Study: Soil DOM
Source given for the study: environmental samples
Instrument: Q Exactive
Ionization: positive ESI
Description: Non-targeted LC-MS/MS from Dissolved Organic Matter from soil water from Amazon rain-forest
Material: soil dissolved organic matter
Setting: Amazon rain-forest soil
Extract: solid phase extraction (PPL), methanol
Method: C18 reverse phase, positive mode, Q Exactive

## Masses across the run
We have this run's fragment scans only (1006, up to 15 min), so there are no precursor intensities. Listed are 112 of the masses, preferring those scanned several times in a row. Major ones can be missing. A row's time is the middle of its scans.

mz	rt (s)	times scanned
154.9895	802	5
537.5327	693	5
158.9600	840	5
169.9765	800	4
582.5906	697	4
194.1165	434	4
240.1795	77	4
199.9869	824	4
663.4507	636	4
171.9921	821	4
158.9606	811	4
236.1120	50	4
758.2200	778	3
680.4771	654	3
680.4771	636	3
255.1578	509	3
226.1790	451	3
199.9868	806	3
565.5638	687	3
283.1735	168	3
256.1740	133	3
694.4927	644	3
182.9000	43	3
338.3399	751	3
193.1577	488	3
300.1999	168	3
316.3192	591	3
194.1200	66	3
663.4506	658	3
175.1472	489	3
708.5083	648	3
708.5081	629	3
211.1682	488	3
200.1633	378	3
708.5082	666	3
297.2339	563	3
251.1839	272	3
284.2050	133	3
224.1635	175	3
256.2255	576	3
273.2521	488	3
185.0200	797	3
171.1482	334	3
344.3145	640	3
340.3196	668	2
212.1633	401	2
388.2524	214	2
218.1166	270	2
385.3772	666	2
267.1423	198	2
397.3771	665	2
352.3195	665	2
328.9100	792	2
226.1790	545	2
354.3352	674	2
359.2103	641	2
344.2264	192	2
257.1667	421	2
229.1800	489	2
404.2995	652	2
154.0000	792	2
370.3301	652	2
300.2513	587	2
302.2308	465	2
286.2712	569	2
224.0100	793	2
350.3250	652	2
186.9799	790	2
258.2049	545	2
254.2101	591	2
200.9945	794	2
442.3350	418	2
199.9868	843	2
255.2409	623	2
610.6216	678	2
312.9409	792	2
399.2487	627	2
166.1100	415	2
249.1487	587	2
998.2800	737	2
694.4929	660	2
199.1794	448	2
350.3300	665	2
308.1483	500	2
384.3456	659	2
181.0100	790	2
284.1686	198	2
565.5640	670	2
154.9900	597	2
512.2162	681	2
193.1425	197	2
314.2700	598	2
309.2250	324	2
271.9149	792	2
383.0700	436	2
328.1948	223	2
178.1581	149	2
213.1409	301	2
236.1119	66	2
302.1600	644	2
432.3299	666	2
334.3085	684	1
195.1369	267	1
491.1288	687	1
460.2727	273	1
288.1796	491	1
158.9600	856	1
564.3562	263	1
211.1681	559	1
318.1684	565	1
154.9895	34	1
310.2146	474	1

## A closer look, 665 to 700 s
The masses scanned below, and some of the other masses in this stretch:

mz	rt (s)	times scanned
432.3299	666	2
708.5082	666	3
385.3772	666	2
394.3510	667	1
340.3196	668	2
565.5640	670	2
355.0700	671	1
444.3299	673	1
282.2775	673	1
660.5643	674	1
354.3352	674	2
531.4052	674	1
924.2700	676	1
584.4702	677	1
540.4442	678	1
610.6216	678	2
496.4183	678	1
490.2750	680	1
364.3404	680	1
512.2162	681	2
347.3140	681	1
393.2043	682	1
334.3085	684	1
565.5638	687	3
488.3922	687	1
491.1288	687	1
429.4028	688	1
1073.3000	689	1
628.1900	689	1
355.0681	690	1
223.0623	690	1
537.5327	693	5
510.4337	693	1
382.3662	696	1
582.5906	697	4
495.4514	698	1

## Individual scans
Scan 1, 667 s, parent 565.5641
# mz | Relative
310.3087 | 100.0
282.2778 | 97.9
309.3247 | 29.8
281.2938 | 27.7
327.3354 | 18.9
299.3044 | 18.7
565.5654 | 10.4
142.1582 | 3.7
Likely N-[2-(hexadecanoylamino)ethyl]octadecanamide, CCCCCCCCCCCCCCCCCC(=O)NCCNC(=O)CCCCCCCCCCCCCCC or a close isomer (C36H72N2O2, [M+H]+). Likely class: Fatty Acyls.
Peaks:
  281.2938: C18H37N2+
  282.2778: C18H36NO+
  299.3044: C18H39N2O+
  309.3247: C20H41N2+
  310.3087: C20H40NO+
  327.3354: C20H43N2O+
  565.5654: C36H73N2O2+ precursor

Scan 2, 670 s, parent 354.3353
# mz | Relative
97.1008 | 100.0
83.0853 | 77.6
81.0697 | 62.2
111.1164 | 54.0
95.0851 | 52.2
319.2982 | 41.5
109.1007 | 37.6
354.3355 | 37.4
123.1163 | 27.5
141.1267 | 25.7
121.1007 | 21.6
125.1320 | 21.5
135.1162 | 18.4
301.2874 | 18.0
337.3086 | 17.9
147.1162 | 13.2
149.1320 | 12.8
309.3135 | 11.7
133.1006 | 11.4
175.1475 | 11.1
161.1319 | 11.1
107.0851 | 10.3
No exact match. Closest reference: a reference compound, NCCCCCCCCCCCCCCCC(=O)C1CCCCC1 ([M+H]+ 338.3417), shifted by +15.9949 (+O). Formula C22H43NO2, [M+H]+. The formula is firmer than the structure.
Peaks:
  81.0697: C6H9+
  83.0853: C6H11+
  95.0851: C7H11+
  97.1008: C7H13+
  107.0851: C8H11+
  109.1007: C8H13+
  111.1164: C8H15+
  121.1007: C9H13+
  123.1163: C9H15+
  125.1320: C9H17+
  135.1162: C10H15+
  141.1267: C9H17O+
  149.1320: C11H17+
  319.2982: C22H39O+ (H2O + NH3 lost)
  337.3086: C22H41O2+ (NH3 lost)
  354.3355: C22H44NO2+ precursor

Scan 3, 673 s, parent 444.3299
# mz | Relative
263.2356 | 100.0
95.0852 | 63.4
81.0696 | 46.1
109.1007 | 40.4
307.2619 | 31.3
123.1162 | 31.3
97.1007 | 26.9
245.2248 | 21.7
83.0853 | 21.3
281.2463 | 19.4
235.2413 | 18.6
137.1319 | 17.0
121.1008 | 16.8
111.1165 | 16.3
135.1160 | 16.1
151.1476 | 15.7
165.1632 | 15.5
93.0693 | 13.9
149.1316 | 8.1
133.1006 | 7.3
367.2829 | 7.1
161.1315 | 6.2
Likely formula C24H42O6 ([M+NH4]+, ion C24H46NO6+). Likely class: Fatty Acyls.
Peaks:
  81.0696: C6H9+
  83.0853: C6H11+
  93.0693: C7H9+
  95.0852: C7H11+
  97.1007: C7H13+
  109.1007: C8H13+
  111.1165: C8H15+
  121.1008: C9H13+
  123.1162: C9H15+
  133.1006: C10H13+
  135.1160: C10H15+
  137.1319: C10H17+
  149.1316: C11H17+
  151.1476: C11H19+
  161.1315: C12H17+
  165.1632: C12H21+
  235.2413: C17H31+
  263.2356: C18H31O+
  281.2463: C18H33O2+
  307.2619: C20H35O2+
  367.2829: C22H39O4+ (C2H7NO2 lost)

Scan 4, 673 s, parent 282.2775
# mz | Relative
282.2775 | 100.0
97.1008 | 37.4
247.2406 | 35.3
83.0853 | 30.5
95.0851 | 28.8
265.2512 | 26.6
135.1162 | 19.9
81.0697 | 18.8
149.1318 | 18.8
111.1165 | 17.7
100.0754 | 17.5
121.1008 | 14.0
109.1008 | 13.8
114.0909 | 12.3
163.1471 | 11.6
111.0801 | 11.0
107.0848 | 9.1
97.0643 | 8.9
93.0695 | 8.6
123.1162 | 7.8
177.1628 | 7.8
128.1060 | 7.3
Composition C18H36NO+; not identified further. Likely class: Fatty Acyls. May be an in-source fragment.
Peaks:
  81.0697: C6H9+
  83.0853: C6H11+
  93.0695: C7H9+
  95.0851: C7H11+
  97.0643: C6H9O+
  97.1008: C7H13+
  100.0754: C5H10NO+
  107.0848: C8H11+
  109.1008: C8H13+
  111.0801: C7H11O+
  111.1165: C8H15+
  114.0909: C6H12NO+
  121.1008: C9H13+
  123.1162: C9H15+
  128.1060: C7H14NO+
  135.1162: C10H15+
  149.1318: C11H17+
  247.2406: C18H31+ (H2O + NH3 lost)
  265.2512: C18H33O+ (NH3 lost)
  282.2775: C18H36NO+ precursor

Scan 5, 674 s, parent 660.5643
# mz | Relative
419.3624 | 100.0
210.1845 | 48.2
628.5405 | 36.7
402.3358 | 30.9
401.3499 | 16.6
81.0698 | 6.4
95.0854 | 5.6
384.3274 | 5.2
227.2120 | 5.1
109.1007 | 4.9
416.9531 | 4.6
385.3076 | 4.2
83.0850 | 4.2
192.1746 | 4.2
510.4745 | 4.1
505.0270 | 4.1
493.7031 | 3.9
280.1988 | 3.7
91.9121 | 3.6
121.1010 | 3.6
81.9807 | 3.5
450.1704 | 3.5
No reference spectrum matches. Candidate ion formulas, none certain: C40H74N3O4+, score 0.20. Neutral losses: CH4O to 628.5405. Small ions: 95.0854 C7H11+, 81.0698 C6H9+.

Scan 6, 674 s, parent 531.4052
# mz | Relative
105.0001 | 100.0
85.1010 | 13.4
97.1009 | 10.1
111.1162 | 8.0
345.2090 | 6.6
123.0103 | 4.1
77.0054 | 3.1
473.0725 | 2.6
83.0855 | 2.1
Likely formula C30H58O5S ([M+H]+, ion C30H59O5S+). Likely class: Carboxylic acids and derivatives.
Chance of each structure for C30H58O5S [M+H]+:
  Didodecyl 3,3'-sulphinylbispropionate, CCCCCCCCCCCCOC(=O)CC[S+]([O-])CCC(=O)OCCCCCCCCCCCC, p=44%
  CCCCCCCCCCCCOC(=O)CCSCCC(=O)OCCCCCCC(O)CCCCC, p=4%
  CCCCCCCCCCCCOC(=O)CCSCC(O)C(=O)OCCCCCCCCCCCC, p=3%
  CCCCCCCCCCCCOC(=O)CCSCCC(=O)OCCCCCCCCCCCCO (in silico), p=3%
  something else, p=46%
Peaks:
  85.1010: C6H13+
  97.1009: C7H13+
  105.0001: C3H5O2S+
  111.1162: C8H15+
  123.0103: C3H7O3S+
  345.2090: C18H33O4S+

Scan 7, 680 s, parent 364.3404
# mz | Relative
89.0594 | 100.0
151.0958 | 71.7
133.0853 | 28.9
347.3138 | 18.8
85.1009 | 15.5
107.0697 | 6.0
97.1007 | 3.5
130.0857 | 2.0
[M+NH4]+ of C20H42O4; a weak lead is 2-[2-(2-tetradecoxyethoxy)ethoxy]ethanol, CCCCCCCCCCCCCCOCCOCCOCCO or something close to it. Likely class: Organooxygen compounds.
Peaks:
  85.1009: C6H13+
  107.0697: C4H11O3+
  151.0958: C6H15O4+
  347.3138: C20H43O4+ (NH3 lost)

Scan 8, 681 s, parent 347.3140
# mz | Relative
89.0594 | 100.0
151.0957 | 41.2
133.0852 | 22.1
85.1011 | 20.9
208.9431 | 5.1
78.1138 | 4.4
Appears at about the same time as scan 7, and the two masses fit one molecule, C20H42O4, as [M+NH4]+ there and [M+H]+ here. The ion is then C20H43O4+.
Peaks:
  85.1011: C6H13+
  151.0957: C6H15O4+

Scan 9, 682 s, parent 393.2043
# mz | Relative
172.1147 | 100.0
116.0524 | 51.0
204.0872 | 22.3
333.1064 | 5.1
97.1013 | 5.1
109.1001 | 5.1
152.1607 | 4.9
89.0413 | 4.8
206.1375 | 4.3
Likely formula C18H36N2OS3 ([M+H]+, ion C18H37N2OS3+).
Chance of each structure for C18H36N2OS3 [M+H]+:
  CCCCN(CCCC)C(=O)SSC(=S)N(CCCC)CCCC (in silico), p=10%
  CCCCN(CCCC)C(=S)S(=O)C(=S)N(CCCC)CCCC (in silico), p=5%
  something else, p=85%
Peaks:
  89.0413: C4H9S+
  97.1013: C7H13+
  109.1001: C8H13+
  116.0524: C5H10NS+
  172.1147: C9H18NS+
  204.0872: C9H18NS2+

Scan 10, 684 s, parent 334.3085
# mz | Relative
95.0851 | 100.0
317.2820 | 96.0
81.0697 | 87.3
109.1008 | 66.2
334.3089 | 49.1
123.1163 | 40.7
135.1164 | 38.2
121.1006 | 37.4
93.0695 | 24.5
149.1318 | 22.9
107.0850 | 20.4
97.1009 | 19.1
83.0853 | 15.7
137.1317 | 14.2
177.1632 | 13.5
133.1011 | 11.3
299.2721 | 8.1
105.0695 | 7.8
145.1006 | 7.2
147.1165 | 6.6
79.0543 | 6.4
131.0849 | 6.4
Composition C22H40NO+; not identified further.
Peaks:
  79.0543: C6H7+
  81.0697: C6H9+
  83.0853: C6H11+
  93.0695: C7H9+
  95.0851: C7H11+
  97.1009: C7H13+
  105.0695: C8H9+
  107.0850: C8H11+
  109.1008: C8H13+
  121.1006: C9H13+
  123.1163: C9H15+
  131.0849: C10H11+
  133.1011: C10H13+
  135.1164: C10H15+
  137.1317: C10H17+
  145.1006: C11H13+
  147.1165: C11H15+
  149.1318: C11H17+
  177.1632: C13H21+
  299.2721: C22H35+ (H2O + NH3 lost)
  317.2820: C22H37O+ (NH3 lost)
  334.3089: C22H40NO+ precursor

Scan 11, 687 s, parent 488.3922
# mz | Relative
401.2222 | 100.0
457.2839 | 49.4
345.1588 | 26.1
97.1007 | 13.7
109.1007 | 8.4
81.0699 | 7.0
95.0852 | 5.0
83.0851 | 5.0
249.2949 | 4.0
Composition C27H54NO6+; not identified further. A better scan would help confirm this. Some main peaks are unassigned, so the spectrum may be mixed.

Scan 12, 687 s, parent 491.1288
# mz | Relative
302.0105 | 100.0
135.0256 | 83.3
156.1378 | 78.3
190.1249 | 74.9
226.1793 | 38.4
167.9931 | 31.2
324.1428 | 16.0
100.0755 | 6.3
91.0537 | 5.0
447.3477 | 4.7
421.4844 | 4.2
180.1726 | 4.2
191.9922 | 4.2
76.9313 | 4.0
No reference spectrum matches. Candidate ion formulas, none certain: C23H27N2O6S2+, score 0.16. Small ions: 156.1378 C9H18NO+, 100.0755 C5H10NO+, 91.0537 C7H7+.

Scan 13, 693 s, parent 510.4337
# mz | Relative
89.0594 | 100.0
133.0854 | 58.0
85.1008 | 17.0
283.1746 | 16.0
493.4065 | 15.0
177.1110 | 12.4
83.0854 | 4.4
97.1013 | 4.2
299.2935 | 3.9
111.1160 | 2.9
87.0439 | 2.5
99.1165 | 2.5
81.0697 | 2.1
Likely formula C27H56O7 ([M+NH4]+, ion C27H60NO7+). Likely class: Organooxygen compounds.
Chance of each structure for C27H56O7 [M+NH4]+:
  CCCCCCCCCCCCCCCOCCOCCOCCOCCOCCOCCO, p=50%
  something else, p=50%
Peaks:
  83.0854: C6H11+
  85.1008: C6H13+
  97.1013: C7H13+
  283.1746: C12H27O7+
  493.4065: C27H57O7+ (NH3 lost)

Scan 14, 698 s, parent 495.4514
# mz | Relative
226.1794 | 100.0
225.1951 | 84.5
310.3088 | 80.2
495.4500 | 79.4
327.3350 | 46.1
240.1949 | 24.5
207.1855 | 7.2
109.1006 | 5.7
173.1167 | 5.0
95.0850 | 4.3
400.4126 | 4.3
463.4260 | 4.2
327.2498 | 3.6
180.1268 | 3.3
Likely formula C30H58N2O3 ([M+H]+, ion C30H59N2O3+). Likely class: Fatty Acyls.
Peaks:
  95.0850: C7H11+
  109.1006: C8H13+
  173.1167: C9H17O3+
  207.1855: C13H23N2+
  225.1951: C13H25N2O+
  226.1794: C13H24NO2+
  240.1949: C14H26NO2+
  310.3088: C20H40NO+
  327.3350: C20H43N2O+
  400.4126: C25H54NO2+ (C5H5NO lost)
  495.4500: C30H59N2O3+ precursor

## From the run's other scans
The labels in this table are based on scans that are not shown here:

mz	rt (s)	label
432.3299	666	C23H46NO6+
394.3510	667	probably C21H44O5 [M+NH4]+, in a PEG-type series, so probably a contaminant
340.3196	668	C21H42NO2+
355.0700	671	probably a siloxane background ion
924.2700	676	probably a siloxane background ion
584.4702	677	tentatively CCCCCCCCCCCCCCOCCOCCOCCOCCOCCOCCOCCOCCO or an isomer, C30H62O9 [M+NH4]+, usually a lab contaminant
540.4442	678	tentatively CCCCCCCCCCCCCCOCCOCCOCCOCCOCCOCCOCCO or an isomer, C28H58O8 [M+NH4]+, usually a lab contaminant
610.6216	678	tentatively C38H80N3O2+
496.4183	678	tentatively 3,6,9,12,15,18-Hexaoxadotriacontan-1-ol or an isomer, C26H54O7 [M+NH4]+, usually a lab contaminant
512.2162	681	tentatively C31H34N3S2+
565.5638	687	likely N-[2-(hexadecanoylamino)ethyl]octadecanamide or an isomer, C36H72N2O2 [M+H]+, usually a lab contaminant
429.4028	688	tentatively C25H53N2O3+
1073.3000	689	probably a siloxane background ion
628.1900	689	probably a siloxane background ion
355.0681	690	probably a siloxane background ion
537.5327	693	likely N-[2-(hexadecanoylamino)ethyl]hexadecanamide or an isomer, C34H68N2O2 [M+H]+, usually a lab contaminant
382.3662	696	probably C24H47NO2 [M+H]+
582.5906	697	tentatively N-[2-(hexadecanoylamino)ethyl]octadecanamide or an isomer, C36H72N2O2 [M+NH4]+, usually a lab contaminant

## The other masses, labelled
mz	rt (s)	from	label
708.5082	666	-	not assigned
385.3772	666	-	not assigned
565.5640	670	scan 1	likely N-[2-(hexadecanoylamino)ethyl]octadecanamide or an isomer, C36H72N2O2 [M+H]+, usually a lab contaminant
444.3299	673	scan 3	probably C24H42O6 [M+NH4]+
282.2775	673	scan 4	C18H36NO+
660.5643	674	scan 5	not assigned
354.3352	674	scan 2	probably C22H43NO2 [M+H]+
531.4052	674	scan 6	probably C30H58O5S [M+H]+
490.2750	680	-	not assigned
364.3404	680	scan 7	tentatively 2-[2-(2-tetradecoxyethoxy)ethoxy]ethanol or an isomer, C20H42O4 [M+NH4]+, usually a lab contaminant
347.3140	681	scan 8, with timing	probably [M+H]+ of the molecule that gives 364.3404 (tentatively 2-[2-(2-tetradecoxyethoxy)ethoxy]ethanol or an isomer), usually a lab contaminant
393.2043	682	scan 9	probably C18H36N2OS3 [M+H]+
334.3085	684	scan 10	C22H40NO+
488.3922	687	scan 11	probably C27H54NO6+ (the spectrum may be mixed)
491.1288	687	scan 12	not assigned
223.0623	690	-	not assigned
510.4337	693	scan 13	probably C27H56O7 [M+NH4]+
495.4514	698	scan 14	probably C30H58N2O3 [M+H]+

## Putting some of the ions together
- At 680 s, 2 masses probably come from one molecule, tentatively 2-[2-(2-tetradecoxyethoxy)ethoxy]ethanol or an isomer (C20H42O4), usually a lab contaminant: 364.3404 [M+NH4]+ and 347.3140 [M+H]+.